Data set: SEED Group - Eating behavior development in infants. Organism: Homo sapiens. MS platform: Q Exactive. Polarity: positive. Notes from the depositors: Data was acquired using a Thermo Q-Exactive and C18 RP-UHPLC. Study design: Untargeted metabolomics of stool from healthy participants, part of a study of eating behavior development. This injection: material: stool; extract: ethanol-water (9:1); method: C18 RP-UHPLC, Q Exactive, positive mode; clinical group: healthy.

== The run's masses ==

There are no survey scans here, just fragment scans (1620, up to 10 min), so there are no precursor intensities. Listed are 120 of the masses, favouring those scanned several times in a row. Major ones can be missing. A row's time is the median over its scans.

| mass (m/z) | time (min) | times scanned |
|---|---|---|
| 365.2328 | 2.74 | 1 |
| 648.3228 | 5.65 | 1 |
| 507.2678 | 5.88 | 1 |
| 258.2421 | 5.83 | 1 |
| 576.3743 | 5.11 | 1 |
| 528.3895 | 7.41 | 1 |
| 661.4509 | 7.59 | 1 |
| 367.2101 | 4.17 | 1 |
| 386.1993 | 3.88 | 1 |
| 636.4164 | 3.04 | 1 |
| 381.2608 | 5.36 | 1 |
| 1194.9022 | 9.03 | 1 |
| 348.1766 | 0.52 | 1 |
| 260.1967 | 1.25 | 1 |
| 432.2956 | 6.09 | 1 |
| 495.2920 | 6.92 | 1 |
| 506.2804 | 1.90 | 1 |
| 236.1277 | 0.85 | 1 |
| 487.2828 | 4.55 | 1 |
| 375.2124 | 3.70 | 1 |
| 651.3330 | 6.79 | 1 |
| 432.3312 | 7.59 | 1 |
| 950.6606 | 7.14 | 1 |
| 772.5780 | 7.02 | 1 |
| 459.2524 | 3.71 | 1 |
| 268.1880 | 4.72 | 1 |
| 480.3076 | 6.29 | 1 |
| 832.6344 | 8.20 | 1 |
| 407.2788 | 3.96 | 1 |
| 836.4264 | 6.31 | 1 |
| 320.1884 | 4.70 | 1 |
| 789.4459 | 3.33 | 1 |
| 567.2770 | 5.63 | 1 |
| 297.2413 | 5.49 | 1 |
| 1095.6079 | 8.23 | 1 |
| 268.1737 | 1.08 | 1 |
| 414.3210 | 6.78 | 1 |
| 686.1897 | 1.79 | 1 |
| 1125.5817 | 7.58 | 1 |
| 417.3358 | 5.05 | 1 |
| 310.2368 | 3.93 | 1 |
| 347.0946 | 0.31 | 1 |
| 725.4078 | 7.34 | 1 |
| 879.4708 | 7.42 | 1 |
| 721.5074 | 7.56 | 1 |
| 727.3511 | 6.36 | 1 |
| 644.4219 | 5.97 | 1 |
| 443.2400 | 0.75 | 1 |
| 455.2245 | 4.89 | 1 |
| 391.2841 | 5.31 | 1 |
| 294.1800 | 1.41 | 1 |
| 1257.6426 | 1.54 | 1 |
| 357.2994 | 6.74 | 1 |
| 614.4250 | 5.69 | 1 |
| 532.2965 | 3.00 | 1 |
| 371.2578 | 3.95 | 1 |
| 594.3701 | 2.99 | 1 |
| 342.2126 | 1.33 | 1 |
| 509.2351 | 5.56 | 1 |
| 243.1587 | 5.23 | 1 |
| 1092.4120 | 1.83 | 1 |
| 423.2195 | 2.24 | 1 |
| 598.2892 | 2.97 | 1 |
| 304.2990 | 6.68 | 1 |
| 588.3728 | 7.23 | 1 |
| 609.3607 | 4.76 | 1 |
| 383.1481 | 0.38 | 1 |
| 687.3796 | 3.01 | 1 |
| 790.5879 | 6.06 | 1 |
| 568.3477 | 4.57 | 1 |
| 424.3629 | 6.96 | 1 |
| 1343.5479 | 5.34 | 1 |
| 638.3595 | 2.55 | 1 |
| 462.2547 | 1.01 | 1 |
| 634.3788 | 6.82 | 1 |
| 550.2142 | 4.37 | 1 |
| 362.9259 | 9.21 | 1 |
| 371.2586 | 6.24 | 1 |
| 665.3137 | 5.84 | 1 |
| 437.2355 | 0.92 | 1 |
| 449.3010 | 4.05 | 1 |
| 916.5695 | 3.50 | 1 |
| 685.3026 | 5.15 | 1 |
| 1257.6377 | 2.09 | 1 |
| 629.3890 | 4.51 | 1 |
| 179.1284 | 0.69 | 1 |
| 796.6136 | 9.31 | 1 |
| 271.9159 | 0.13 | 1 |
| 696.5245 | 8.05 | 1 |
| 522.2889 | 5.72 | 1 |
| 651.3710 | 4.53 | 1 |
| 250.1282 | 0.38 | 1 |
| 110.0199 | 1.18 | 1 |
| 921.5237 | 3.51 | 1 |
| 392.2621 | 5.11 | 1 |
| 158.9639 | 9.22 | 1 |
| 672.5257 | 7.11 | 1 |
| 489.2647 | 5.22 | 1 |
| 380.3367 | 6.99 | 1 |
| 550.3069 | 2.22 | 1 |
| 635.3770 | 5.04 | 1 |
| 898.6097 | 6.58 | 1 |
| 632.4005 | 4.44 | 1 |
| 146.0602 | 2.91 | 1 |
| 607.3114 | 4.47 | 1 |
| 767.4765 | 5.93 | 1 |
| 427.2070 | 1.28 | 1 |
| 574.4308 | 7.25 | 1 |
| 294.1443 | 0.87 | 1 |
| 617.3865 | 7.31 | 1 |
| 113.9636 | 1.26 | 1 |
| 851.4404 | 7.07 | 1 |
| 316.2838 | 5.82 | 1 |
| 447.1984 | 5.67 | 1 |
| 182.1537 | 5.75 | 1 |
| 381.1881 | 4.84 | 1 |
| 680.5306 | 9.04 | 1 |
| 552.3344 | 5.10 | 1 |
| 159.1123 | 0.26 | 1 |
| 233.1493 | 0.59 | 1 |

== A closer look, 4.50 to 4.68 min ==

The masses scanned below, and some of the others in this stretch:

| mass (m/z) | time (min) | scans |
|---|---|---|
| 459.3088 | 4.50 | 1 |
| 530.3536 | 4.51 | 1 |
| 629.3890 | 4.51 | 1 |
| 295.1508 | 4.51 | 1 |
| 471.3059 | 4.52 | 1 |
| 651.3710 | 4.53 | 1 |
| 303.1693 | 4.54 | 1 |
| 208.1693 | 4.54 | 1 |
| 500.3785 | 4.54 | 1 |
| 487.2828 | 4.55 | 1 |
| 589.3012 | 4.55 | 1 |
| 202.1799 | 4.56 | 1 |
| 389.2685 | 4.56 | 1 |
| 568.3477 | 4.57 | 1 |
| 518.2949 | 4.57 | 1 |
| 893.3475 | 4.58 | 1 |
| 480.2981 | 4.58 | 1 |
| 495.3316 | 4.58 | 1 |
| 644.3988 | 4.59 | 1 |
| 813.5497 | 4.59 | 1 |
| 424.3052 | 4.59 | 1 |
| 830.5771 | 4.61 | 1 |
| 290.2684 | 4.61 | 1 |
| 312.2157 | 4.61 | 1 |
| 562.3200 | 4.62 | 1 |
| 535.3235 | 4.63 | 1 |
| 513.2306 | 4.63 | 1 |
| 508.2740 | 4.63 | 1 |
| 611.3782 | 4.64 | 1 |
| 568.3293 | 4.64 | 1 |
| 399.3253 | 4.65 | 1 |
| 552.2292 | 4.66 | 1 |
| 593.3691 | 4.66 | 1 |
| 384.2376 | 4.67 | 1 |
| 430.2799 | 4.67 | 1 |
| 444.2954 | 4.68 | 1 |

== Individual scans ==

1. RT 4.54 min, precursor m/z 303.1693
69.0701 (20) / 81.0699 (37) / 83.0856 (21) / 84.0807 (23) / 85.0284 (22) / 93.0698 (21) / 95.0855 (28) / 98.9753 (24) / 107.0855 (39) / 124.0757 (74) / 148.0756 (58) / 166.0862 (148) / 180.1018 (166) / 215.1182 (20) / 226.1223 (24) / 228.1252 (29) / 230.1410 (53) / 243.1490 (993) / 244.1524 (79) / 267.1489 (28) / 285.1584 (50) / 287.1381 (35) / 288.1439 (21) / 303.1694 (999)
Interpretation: [M+H]+ of C17H22N2O3; a weak lead is CCC1=C(C)C(=O)NC1=Cc1[nH]c(C)c(CCC(=O)O)c1C or something close to it. Likely class: Tetrapyrroles and derivatives.
Peak formulas, by exact mass: m/z 303.1694 precursor; m/z 285.1584 C17H21N2O2+ loss of H2O; m/z 243.1490 C15H19N2O+ loss of C2H4O2; m/z 180.1018 C10H14NO2+; m/z 166.0862 C9H12NO2+; m/z 148.0756 C9H10NO+; m/z 124.0757 C7H10NO+
Chance of each structure for C17H22N2O3 [M+H]+: CCC1=C(C)C(=O)NC1=Cc1[nH]c(C)c(CCC(=O)O)c1C: 0.15; CCC1=C(CC)C(=Cc2[nH]cc(CCC(=O)O)c2C)NC1=O: 0.05; CCC1=C(C)C(=O)NC1=Cc1cc(C)c(CCCC(=O)O)[nH]1: 0.04; not listed: 0.76

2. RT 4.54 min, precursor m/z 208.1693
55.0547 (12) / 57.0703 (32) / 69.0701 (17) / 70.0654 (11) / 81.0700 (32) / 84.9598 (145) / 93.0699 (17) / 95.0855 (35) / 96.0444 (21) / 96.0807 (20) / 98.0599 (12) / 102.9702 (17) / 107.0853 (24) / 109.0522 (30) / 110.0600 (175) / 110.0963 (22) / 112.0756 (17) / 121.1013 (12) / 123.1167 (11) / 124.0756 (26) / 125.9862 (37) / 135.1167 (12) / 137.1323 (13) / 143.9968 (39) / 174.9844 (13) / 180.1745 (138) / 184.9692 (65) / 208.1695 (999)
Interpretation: Ion C13H22NO+, likely [M+H]+ of C13H21NO; structure open.
Peak formulas, by exact mass: m/z 208.1695 precursor; m/z 180.1745 C12H22N+ loss of CO; m/z 137.1323 C10H17+ loss of C3H5NO; m/z 135.1167 C10H15+ loss of C3H7NO; m/z 124.0756 C7H10NO+ loss of C6H12; m/z 123.1167 C9H15+ loss of C4H7NO; m/z 112.0756 C6H10NO+ loss of C7H12; m/z 110.0963 C7H12N+ loss of C6H10O; m/z 110.0600 C6H8NO+ loss of C7H14; m/z 109.0522 C6H7NO+•; m/z 107.0853 C8H11+; m/z 98.0599 C5H8NO+; m/z 96.0807 C6H10N+; m/z 96.0444 C5H6NO+; m/z 95.0855 C7H11+; m/z 93.0699 C7H9+; m/z 81.0700 C6H9+; m/z 70.0654 C4H8N+; m/z 69.0701 C5H9+; m/z 57.0703 C4H9+; m/z 55.0547 C4H7+

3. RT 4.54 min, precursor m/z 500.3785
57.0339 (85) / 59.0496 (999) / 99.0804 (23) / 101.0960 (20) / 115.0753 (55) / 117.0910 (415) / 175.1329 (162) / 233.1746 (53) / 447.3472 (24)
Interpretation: Likely PPG (8), CC(O)COC(C)COC(C)COC(C)COC(C)COC(C)COC(C)COC(C)CO (C24H50O9, [M+NH4]+). Likely class: Organooxygen compounds.
Peak formulas, by exact mass: m/z 233.1746 C12H25O4+; m/z 175.1329 C9H19O3+; m/z 117.0910 C6H13O2+; m/z 115.0753 C6H11O2+; m/z 59.0496 C3H7O+; m/z 57.0339 C3H5O+
Chance of each structure for C24H50O9 [M+NH4]+: PPG (8), CC(O)COC(C)COC(C)COC(C)COC(C)COC(C)COC(C)COC(C)CO: 0.72; CC(O)COC(C)COC(C)COC(C)COCC(C)OCC(C)OCC(C)OCC(C)O: 0.06; not listed: 0.22

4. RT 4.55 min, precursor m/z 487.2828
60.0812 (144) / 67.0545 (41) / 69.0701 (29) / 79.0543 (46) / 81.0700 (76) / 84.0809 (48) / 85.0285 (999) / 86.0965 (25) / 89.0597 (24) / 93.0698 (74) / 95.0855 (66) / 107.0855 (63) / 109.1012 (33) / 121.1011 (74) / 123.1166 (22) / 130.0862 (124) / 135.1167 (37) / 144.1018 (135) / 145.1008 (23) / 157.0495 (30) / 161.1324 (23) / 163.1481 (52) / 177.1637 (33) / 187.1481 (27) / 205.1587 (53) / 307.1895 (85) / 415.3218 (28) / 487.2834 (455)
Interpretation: By mass alone: 163.1481 C12H19+, 107.0855 C8H11+, 95.0855 C7H11+, 93.0698 C7H9+, 85.0285 C4H5O2+, 81.0700 C6H9+, 60.0812 C3H10N+. Candidate ion formulas, none certain: C24H43N2O6S+ 0.20.

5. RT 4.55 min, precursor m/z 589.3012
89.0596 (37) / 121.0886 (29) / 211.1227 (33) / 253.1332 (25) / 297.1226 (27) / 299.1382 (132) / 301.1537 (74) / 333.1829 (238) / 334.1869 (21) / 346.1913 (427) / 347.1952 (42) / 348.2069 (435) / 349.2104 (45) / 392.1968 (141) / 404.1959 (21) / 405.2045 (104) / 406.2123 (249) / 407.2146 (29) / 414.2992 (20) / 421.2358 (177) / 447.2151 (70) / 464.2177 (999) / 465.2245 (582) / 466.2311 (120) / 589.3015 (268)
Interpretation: Ion C33H41N4O6+, likely [M+H]+ of C33H40N4O6; structure open. Likely class: Tetrapyrroles and derivatives.
Peak formulas, by exact mass: m/z 589.3015 precursor; m/z 466.2311 C26H32N3O5+; m/z 465.2245 C28H33O6+; m/z 464.2177 C26H30N3O5+; m/z 447.2151 C28H31O5+; m/z 406.2123 C24H28N3O3+; m/z 405.2045 C26H29O4+; m/z 392.1968 C23H26N3O3+; m/z 348.2069 C22H26N3O+; m/z 346.1913 C22H24N3O+; m/z 301.1537 C17H21N2O3+; m/z 299.1382 C17H19N2O3+
Chance of each structure for C33H40N4O6 [M+H]+: CC=C1C(=CC2=NC(=Cc3[nH]c(CC4NC(=O)C(CC)=C4C)c(C)c3CCC(=O)O)C(CCC(=O)O)=C2C)NC(=O)C1C (in silico): 0.10; not listed: 0.90

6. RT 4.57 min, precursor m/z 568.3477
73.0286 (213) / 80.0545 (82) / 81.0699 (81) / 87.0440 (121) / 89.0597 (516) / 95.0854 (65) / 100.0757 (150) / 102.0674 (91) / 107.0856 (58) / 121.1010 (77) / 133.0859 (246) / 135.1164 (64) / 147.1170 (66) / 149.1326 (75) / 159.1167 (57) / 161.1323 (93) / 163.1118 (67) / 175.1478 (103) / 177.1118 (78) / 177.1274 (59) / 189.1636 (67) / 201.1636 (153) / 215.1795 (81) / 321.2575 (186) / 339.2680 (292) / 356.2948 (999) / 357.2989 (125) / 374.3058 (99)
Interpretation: Ion C30H50NO9+, likely [M+H]+ of C30H49NO9; structure open. Likely class: Steroids and steroid derivatives.
Peak formulas, by exact mass: m/z 374.3058 C24H40NO2+; m/z 356.2948 C24H38NO+; m/z 339.2680 C24H35O+; m/z 215.1795 C16H23+; m/z 201.1636 C15H21+; m/z 189.1636 C14H21+; m/z 177.1274 C12H17O+; m/z 177.1118 C8H17O4+; m/z 175.1478 C13H19+; m/z 163.1118 C11H15O+; m/z 161.1323 C12H17+; m/z 159.1167 C12H15+; m/z 149.1326 C11H17+; m/z 147.1170 C11H15+; m/z 135.1164 C10H15+; m/z 107.0856 C8H11+; m/z 100.0757 C5H10NO+; m/z 95.0854 C7H11+; m/z 89.0597 C4H9O2+; m/z 87.0440 C4H7O2+; m/z 81.0699 C6H9+; m/z 73.0286 C3H5O2+
Chance of each structure for C30H49NO9 [M+H]+: CC(CCC(N)=O)C1CCC2C3C(O)CC4CC(OC5OC(C(=O)O)C(O)C(O)C5O)CCC4(C)C3CCC12C (in silico): 0.12; not listed: 0.88

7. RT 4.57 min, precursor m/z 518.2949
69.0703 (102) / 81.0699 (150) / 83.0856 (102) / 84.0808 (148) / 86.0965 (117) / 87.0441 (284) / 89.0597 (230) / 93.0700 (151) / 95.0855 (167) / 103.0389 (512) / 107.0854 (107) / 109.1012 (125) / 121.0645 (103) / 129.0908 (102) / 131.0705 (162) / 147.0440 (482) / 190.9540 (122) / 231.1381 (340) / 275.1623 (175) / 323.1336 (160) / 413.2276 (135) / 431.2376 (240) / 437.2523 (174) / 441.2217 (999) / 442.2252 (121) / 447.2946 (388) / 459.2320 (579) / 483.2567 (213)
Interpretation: Ion C25H44NO10+, likely [M+NH4]+ of C25H40O10; structure open. A better scan would help confirm this.
Peak formulas, by exact mass: m/z 483.2567 C25H39O9+ loss of H2O + NH3; m/z 447.2946 C23H43O8+ loss of C2HNO2; m/z 437.2523 C24H37O7+; m/z 323.1336 C13H23O9+; m/z 231.1381 C15H19O2+; m/z 147.0440 C9H7O2+; m/z 131.0705 C6H11O3+; m/z 129.0908 C7H13O2+; m/z 121.0645 C8H9O+; m/z 109.1012 C8H13+; m/z 107.0854 C8H11+; m/z 103.0389 C4H7O3+; m/z 95.0855 C7H11+; m/z 93.0700 C7H9+; m/z 89.0597 C4H9O2+; m/z 87.0441 C4H7O2+; m/z 83.0856 C6H11+; m/z 81.0699 C6H9+; m/z 69.0703 C5H9+

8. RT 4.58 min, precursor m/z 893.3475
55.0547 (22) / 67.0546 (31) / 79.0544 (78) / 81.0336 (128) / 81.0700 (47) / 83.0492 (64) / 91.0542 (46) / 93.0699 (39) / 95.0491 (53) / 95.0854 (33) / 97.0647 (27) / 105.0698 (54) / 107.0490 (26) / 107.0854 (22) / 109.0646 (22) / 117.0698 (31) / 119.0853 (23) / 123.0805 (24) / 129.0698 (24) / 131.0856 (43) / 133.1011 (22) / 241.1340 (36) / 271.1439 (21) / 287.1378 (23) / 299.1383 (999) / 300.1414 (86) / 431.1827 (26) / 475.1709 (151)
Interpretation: By mass alone: 105.0698 C8H9+, 79.0544 C6H7+.

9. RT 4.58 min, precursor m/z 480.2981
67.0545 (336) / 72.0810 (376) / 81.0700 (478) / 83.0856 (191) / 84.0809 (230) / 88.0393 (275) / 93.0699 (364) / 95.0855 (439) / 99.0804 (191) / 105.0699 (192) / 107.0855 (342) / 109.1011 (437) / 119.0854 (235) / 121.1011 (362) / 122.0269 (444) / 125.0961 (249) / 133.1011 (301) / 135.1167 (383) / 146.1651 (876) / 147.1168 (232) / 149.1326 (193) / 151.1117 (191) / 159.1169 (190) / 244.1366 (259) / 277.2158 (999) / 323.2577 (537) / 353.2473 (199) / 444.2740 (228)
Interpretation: By mass alone: 159.1169 C12H15+, 149.1326 C11H17+, 147.1168 C11H15+, 146.1651 C7H20N3+, 135.1167 C10H15+, 119.0854 C9H11+, 109.1011 C8H13+, 107.0855 C8H11+, 105.0699 C8H9+, 95.0855 C7H11+, 93.0699 C7H9+, 88.0393 C3H6NO2+, 84.0809 C5H10N+, 83.0856 C6H11+, 81.0700 C6H9+, 72.0810 C4H10N+, 67.0545 C5H7+.

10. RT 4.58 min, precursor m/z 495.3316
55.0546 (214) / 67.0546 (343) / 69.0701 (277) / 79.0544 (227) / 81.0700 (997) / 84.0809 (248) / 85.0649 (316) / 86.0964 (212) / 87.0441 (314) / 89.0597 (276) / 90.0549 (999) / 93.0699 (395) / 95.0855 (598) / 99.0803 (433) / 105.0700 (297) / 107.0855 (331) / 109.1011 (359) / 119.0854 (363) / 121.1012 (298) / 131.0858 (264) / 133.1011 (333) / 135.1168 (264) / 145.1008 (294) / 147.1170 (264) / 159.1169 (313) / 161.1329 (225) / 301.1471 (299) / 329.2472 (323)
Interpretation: By mass alone: 161.1329 C12H17+, 159.1169 C12H15+, 147.1170 C11H15+, 145.1008 C11H13+, 135.1168 C10H15+, 131.0858 C10H11+, 119.0854 C9H11+, 109.1011 C8H13+, 107.0855 C8H11+, 105.0700 C8H9+, 95.0855 C7H11+, 93.0699 C7H9+, 90.0549 C3H8NO2+, 89.0597 C4H9O2+, 87.0441 C4H7O2+, 86.0964 C5H12N+, 84.0809 C5H10N+, 81.0700 C6H9+, 79.0544 C6H7+, 69.0701 C5H9+, 67.0546 C5H7+, 55.0546 C4H7+.

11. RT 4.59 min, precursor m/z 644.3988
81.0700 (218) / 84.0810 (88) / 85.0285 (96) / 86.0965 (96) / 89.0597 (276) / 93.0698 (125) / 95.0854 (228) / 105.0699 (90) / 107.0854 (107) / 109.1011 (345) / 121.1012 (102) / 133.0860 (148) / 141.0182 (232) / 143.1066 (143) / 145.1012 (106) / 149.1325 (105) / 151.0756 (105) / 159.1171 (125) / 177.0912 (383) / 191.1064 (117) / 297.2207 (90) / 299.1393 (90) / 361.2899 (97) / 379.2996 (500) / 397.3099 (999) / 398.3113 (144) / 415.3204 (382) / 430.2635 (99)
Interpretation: Ion C33H58NO11+, likely [M+NH4]+ of C33H54O11; structure open. Likely class: Steroids and steroid derivatives.
Peak formulas, by exact mass: m/z 430.2635 C18H40NO10+; m/z 415.3204 C27H43O3+; m/z 297.2207 C21H29O+; m/z 191.1064 C12H15O2+; m/z 177.0912 C11H13O2+; m/z 159.1171 C12H15+; m/z 151.0756 C9H11O2+; m/z 149.1325 C11H17+; m/z 145.1012 C11H13+; m/z 143.1066 C8H15O2+; m/z 141.0182 C6H5O4+; m/z 109.1011 C8H13+; m/z 107.0854 C8H11+; m/z 105.0699 C8H9+; m/z 95.0854 C7H11+; m/z 93.0698 C7H9+; m/z 89.0597 C4H9O2+; m/z 85.0285 C4H5O2+; m/z 81.0700 C6H9+

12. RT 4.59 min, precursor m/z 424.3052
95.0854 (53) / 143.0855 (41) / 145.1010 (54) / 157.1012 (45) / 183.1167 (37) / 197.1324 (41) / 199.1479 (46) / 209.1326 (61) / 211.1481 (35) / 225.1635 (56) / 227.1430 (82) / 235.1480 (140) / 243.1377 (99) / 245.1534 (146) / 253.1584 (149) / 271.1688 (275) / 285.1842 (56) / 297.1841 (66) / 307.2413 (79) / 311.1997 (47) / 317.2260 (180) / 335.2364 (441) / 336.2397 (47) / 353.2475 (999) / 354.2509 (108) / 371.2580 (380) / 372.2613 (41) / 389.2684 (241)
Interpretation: Tentatively 7-Ketodeoxycholic acid, CC(CCC(=O)O)C1CCC2C3C(=O)CC4CC(O)CCC4(C)C3CC(O)C12C (C24H38O5, [M+NH4]+). Likely class: Steroids and steroid derivatives.
Peak formulas, by exact mass: m/z 389.2684 C24H37O4+ loss of H2O + NH3; m/z 371.2580 C24H35O3+ loss of 2 H2O + NH3; m/z 353.2475 C24H33O2+; m/z 335.2364 C24H31O+; m/z 311.1997 C21H27O2+; m/z 307.2413 C23H31+; m/z 227.1430 C16H19O+; m/z 225.1635 C17H21+; m/z 209.1326 C16H17+; m/z 199.1479 C15H19+; m/z 197.1324 C15H17+; m/z 157.1012 C12H13+; m/z 145.1010 C11H13+; m/z 143.0855 C11H11+; m/z 95.0854 C7H11+
Chance of each structure for C24H38O5 [M+NH4]+: 7-Ketodeoxycholic acid, CC(CCC(=O)O)C1CCC2C3C(=O)CC4CC(O)CCC4(C)C3CC(O)C12C: 0.67; not listed: 0.33

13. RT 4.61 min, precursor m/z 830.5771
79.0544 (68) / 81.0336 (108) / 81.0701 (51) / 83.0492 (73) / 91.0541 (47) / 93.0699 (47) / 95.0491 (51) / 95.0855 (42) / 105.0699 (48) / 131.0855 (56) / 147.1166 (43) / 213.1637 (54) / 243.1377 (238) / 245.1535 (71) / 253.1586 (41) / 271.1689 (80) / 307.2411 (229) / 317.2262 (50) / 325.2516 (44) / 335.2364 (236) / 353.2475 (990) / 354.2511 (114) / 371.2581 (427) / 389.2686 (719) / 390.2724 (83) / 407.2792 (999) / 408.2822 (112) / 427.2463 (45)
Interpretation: Elutes with scan 12, and the two masses fit one molecule, C24H38O5, as [M+NH4]+ there and [2M+NH4]+ here. So this ion is probably C48H80NO10+.
Peak formulas, by exact mass: m/z 427.2463 C26H35O5+; m/z 407.2792 C24H39O5+; m/z 389.2686 C24H37O4+; m/z 371.2581 C24H35O3+; m/z 353.2475 C24H33O2+; m/z 335.2364 C24H31O+; m/z 325.2516 C23H33O+; m/z 317.2262 C24H29+; m/z 307.2411 C23H31+; m/z 271.1689 C18H23O2+; m/z 253.1586 C18H21O+; m/z 245.1535 C16H21O2+; m/z 243.1377 C16H19O2+; m/z 213.1637 C16H21+; m/z 147.1166 C11H15+; m/z 131.0855 C10H11+; m/z 105.0699 C8H9+; m/z 95.0855 C7H11+; m/z 95.0491 C6H7O+; m/z 93.0699 C7H9+; m/z 91.0541 C7H7+; m/z 83.0492 C5H7O+; m/z 81.0701 C6H9+; m/z 81.0336 C5H5O+; m/z 79.0544 C6H7+

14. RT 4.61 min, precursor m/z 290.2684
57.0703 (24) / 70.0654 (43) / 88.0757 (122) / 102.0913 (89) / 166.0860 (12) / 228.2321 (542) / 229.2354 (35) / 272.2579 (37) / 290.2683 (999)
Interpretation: Likely 2-[decyl-[2-(2-hydroxyethoxy)ethyl]amino]ethanol, CCCCCCCCCCN(CCO)CCOCCO or a close isomer (C16H35NO3, [M+H]+). Likely class: Organonitrogen compounds.
Peak formulas, by exact mass: m/z 290.2683 precursor; m/z 272.2579 C16H34NO2+ loss of H2O; m/z 228.2321 C14H30NO+ loss of C2H6O2; m/z 102.0913 C5H12NO+; m/z 88.0757 C4H10NO+; m/z 70.0654 C4H8N+; m/z 57.0703 C4H9+

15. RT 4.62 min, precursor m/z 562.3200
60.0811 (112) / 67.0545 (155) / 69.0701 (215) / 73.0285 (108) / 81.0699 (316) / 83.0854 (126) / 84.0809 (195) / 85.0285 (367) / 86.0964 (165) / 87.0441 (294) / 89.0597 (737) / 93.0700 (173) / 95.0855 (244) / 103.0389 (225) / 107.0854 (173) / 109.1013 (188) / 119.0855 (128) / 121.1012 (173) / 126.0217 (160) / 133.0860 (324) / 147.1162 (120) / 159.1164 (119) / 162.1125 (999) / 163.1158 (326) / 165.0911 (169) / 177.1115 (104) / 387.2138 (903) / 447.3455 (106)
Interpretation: By mass alone: 159.1164 C12H15+, 147.1162 C11H15+, 119.0855 C9H11+, 109.1013 C8H13+, 107.0854 C8H11+, 103.0389 C4H7O3+, 95.0855 C7H11+, 93.0700 C7H9+, 89.0597 C4H9O2+, 87.0441 C4H7O2+, 86.0964 C5H12N+, 85.0285 C4H5O2+, 84.0809 C5H10N+, 83.0854 C6H11+, 81.0699 C6H9+, 73.0285 C3H5O2+, 69.0701 C5H9+, 67.0545 C5H7+, 60.0811 C3H10N+.

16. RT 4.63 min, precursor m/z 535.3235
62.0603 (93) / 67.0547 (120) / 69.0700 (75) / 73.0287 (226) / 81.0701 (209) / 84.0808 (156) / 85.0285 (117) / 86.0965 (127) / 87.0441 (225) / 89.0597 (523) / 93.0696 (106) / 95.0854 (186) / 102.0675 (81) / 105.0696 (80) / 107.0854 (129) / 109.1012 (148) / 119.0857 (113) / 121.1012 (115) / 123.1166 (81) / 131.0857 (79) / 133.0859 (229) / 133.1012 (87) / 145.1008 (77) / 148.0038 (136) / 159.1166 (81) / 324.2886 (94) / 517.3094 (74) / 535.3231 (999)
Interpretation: By mass alone: 159.1166 C12H15+, 145.1008 C11H13+, 131.0857 C10H11+, 123.1166 C9H15+, 119.0857 C9H11+, 109.1012 C8H13+, 107.0854 C8H11+, 105.0696 C8H9+, 95.0854 C7H11+, 93.0696 C7H9+, 89.0597 C4H9O2+, 87.0441 C4H7O2+, 86.0965 C5H12N+, 85.0285 C4H5O2+, 84.0808 C5H10N+, 81.0701 C6H9+, 73.0287 C3H5O2+, 69.0700 C5H9+, 67.0547 C5H7+, 62.0603 C2H8NO+. Candidate ion formulas, none certain: C25H47N2O10+ 0.23.

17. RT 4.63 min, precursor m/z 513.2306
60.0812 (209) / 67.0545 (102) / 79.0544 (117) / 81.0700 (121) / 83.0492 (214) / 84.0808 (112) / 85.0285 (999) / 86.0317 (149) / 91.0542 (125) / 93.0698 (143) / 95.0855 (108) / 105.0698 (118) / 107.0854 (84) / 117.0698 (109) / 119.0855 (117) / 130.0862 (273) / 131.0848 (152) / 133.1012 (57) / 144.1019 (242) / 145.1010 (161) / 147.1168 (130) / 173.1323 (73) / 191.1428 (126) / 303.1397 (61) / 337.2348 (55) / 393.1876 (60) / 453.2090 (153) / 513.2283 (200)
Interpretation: Mass differences fit C2H4O2 to 453.2090. By mass alone: 173.1323 C13H17+, 147.1168 C11H15+, 145.1010 C11H13+, 131.0848 C10H11+, 119.0855 C9H11+, 117.0698 C9H9+, 107.0854 C8H11+, 105.0698 C8H9+, 95.0855 C7H11+, 93.0698 C7H9+, 91.0542 C7H7+, 85.0285 C4H5O2+, 84.0808 C5H10N+, 81.0700 C6H9+, 79.0544 C6H7+, 67.0545 C5H7+, 60.0812 C3H10N+.

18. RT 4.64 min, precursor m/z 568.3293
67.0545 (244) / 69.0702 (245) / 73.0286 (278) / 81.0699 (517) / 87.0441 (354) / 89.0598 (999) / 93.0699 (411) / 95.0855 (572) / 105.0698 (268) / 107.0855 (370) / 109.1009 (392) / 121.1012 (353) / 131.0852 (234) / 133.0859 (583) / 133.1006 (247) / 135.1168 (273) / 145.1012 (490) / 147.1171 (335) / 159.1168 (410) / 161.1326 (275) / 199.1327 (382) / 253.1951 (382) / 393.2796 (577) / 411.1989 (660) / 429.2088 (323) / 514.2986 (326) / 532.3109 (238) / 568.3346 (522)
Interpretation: Mass differences fit 2 H2O to 532.3109, 3 H2O to 514.2986. By mass alone: 161.1326 C12H17+, 159.1168 C12H15+, 147.1171 C11H15+, 145.1012 C11H13+, 135.1168 C10H15+, 131.0852 C10H11+, 109.1009 C8H13+, 107.0855 C8H11+, 105.0698 C8H9+, 95.0855 C7H11+, 93.0699 C7H9+, 89.0598 C4H9O2+, 87.0441 C4H7O2+, 81.0699 C6H9+, 73.0286 C3H5O2+, 69.0702 C5H9+, 67.0545 C5H7+.

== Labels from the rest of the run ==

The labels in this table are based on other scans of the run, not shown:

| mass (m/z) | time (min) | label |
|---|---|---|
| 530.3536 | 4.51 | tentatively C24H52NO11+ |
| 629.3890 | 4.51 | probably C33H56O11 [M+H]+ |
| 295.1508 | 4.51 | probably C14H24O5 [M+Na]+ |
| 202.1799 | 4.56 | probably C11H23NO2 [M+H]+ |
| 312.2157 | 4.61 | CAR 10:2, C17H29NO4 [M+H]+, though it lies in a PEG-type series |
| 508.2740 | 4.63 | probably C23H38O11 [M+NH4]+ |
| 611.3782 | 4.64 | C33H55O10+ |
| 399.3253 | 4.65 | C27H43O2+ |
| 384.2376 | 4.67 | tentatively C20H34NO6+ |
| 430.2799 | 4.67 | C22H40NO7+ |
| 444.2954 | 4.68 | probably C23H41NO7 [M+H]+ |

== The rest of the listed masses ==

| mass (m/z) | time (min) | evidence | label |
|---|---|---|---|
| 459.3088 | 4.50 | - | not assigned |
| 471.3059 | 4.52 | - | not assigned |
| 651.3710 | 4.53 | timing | probably [M+Na]+ of the molecule that gives 629.3890 (C33H56O11) |
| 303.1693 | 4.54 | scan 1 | tentatively CCC1=C(C)C(=O)NC1=Cc1[nH]c(C)c(CCC(=O)O)c1C or an isomer, C17H22N2O3 [M+H]+ |
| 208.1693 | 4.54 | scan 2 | probably C13H21NO [M+H]+ |
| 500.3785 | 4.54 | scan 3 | likely PPG (8), C24H50O9 [M+NH4]+, usually a lab contaminant |
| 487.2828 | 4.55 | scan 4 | not assigned |
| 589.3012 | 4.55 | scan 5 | probably C33H40N4O6 [M+H]+ |
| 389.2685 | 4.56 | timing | probably [M+H-H2O]+ of the molecule that gives 424.3052 (tentatively 7-Ketodeoxycholic acid) |
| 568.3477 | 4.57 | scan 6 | probably C30H49NO9 [M+H]+ |
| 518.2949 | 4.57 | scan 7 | probably C25H40O10 [M+NH4]+ |
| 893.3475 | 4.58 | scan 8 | not assigned |
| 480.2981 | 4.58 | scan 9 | not assigned |
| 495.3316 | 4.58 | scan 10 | not assigned |
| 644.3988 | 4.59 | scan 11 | probably C33H54O11 [M+NH4]+ |
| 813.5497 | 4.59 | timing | probably [2M+H]+ of the molecule that gives 424.3052 (tentatively 7-Ketodeoxycholic acid) |
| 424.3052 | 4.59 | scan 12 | tentatively 7-Ketodeoxycholic acid, C24H38O5 [M+NH4]+ |
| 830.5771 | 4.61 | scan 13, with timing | probably [2M+NH4]+ of the molecule that gives 424.3052 (tentatively 7-Ketodeoxycholic acid) |
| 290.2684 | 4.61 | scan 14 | likely 2-[decyl-[2-(2-hydroxyethoxy)ethyl]amino]ethanol or an isomer, C16H35NO3 [M+H]+, usually a lab contaminant |
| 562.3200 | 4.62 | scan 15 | not assigned |
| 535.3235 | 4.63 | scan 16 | not assigned |
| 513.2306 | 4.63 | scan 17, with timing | probably [M+Na]+ of the molecule that gives 508.2740 (C23H38O11) |
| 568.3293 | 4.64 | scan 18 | not assigned |
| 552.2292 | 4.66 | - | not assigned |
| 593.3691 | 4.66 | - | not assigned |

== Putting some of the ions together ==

- At 4.51 min, 2 masses probably come from one molecule, C33H56O11: 629.3890 [M+H]+ and 651.3710 [M+Na]+.
- At 4.59 min, 4 masses probably come from one molecule, tentatively 7-Ketodeoxycholic acid (C24H38O5): 424.3052 [M+NH4]+, 389.2685 [M+H-H2O]+, 813.5497 [2M+H]+ and 830.5771 [2M+NH4]+.
- At 4.63 min, 2 masses probably come from one molecule, C23H38O11: 508.2740 [M+NH4]+ and 513.2306 [M+Na]+.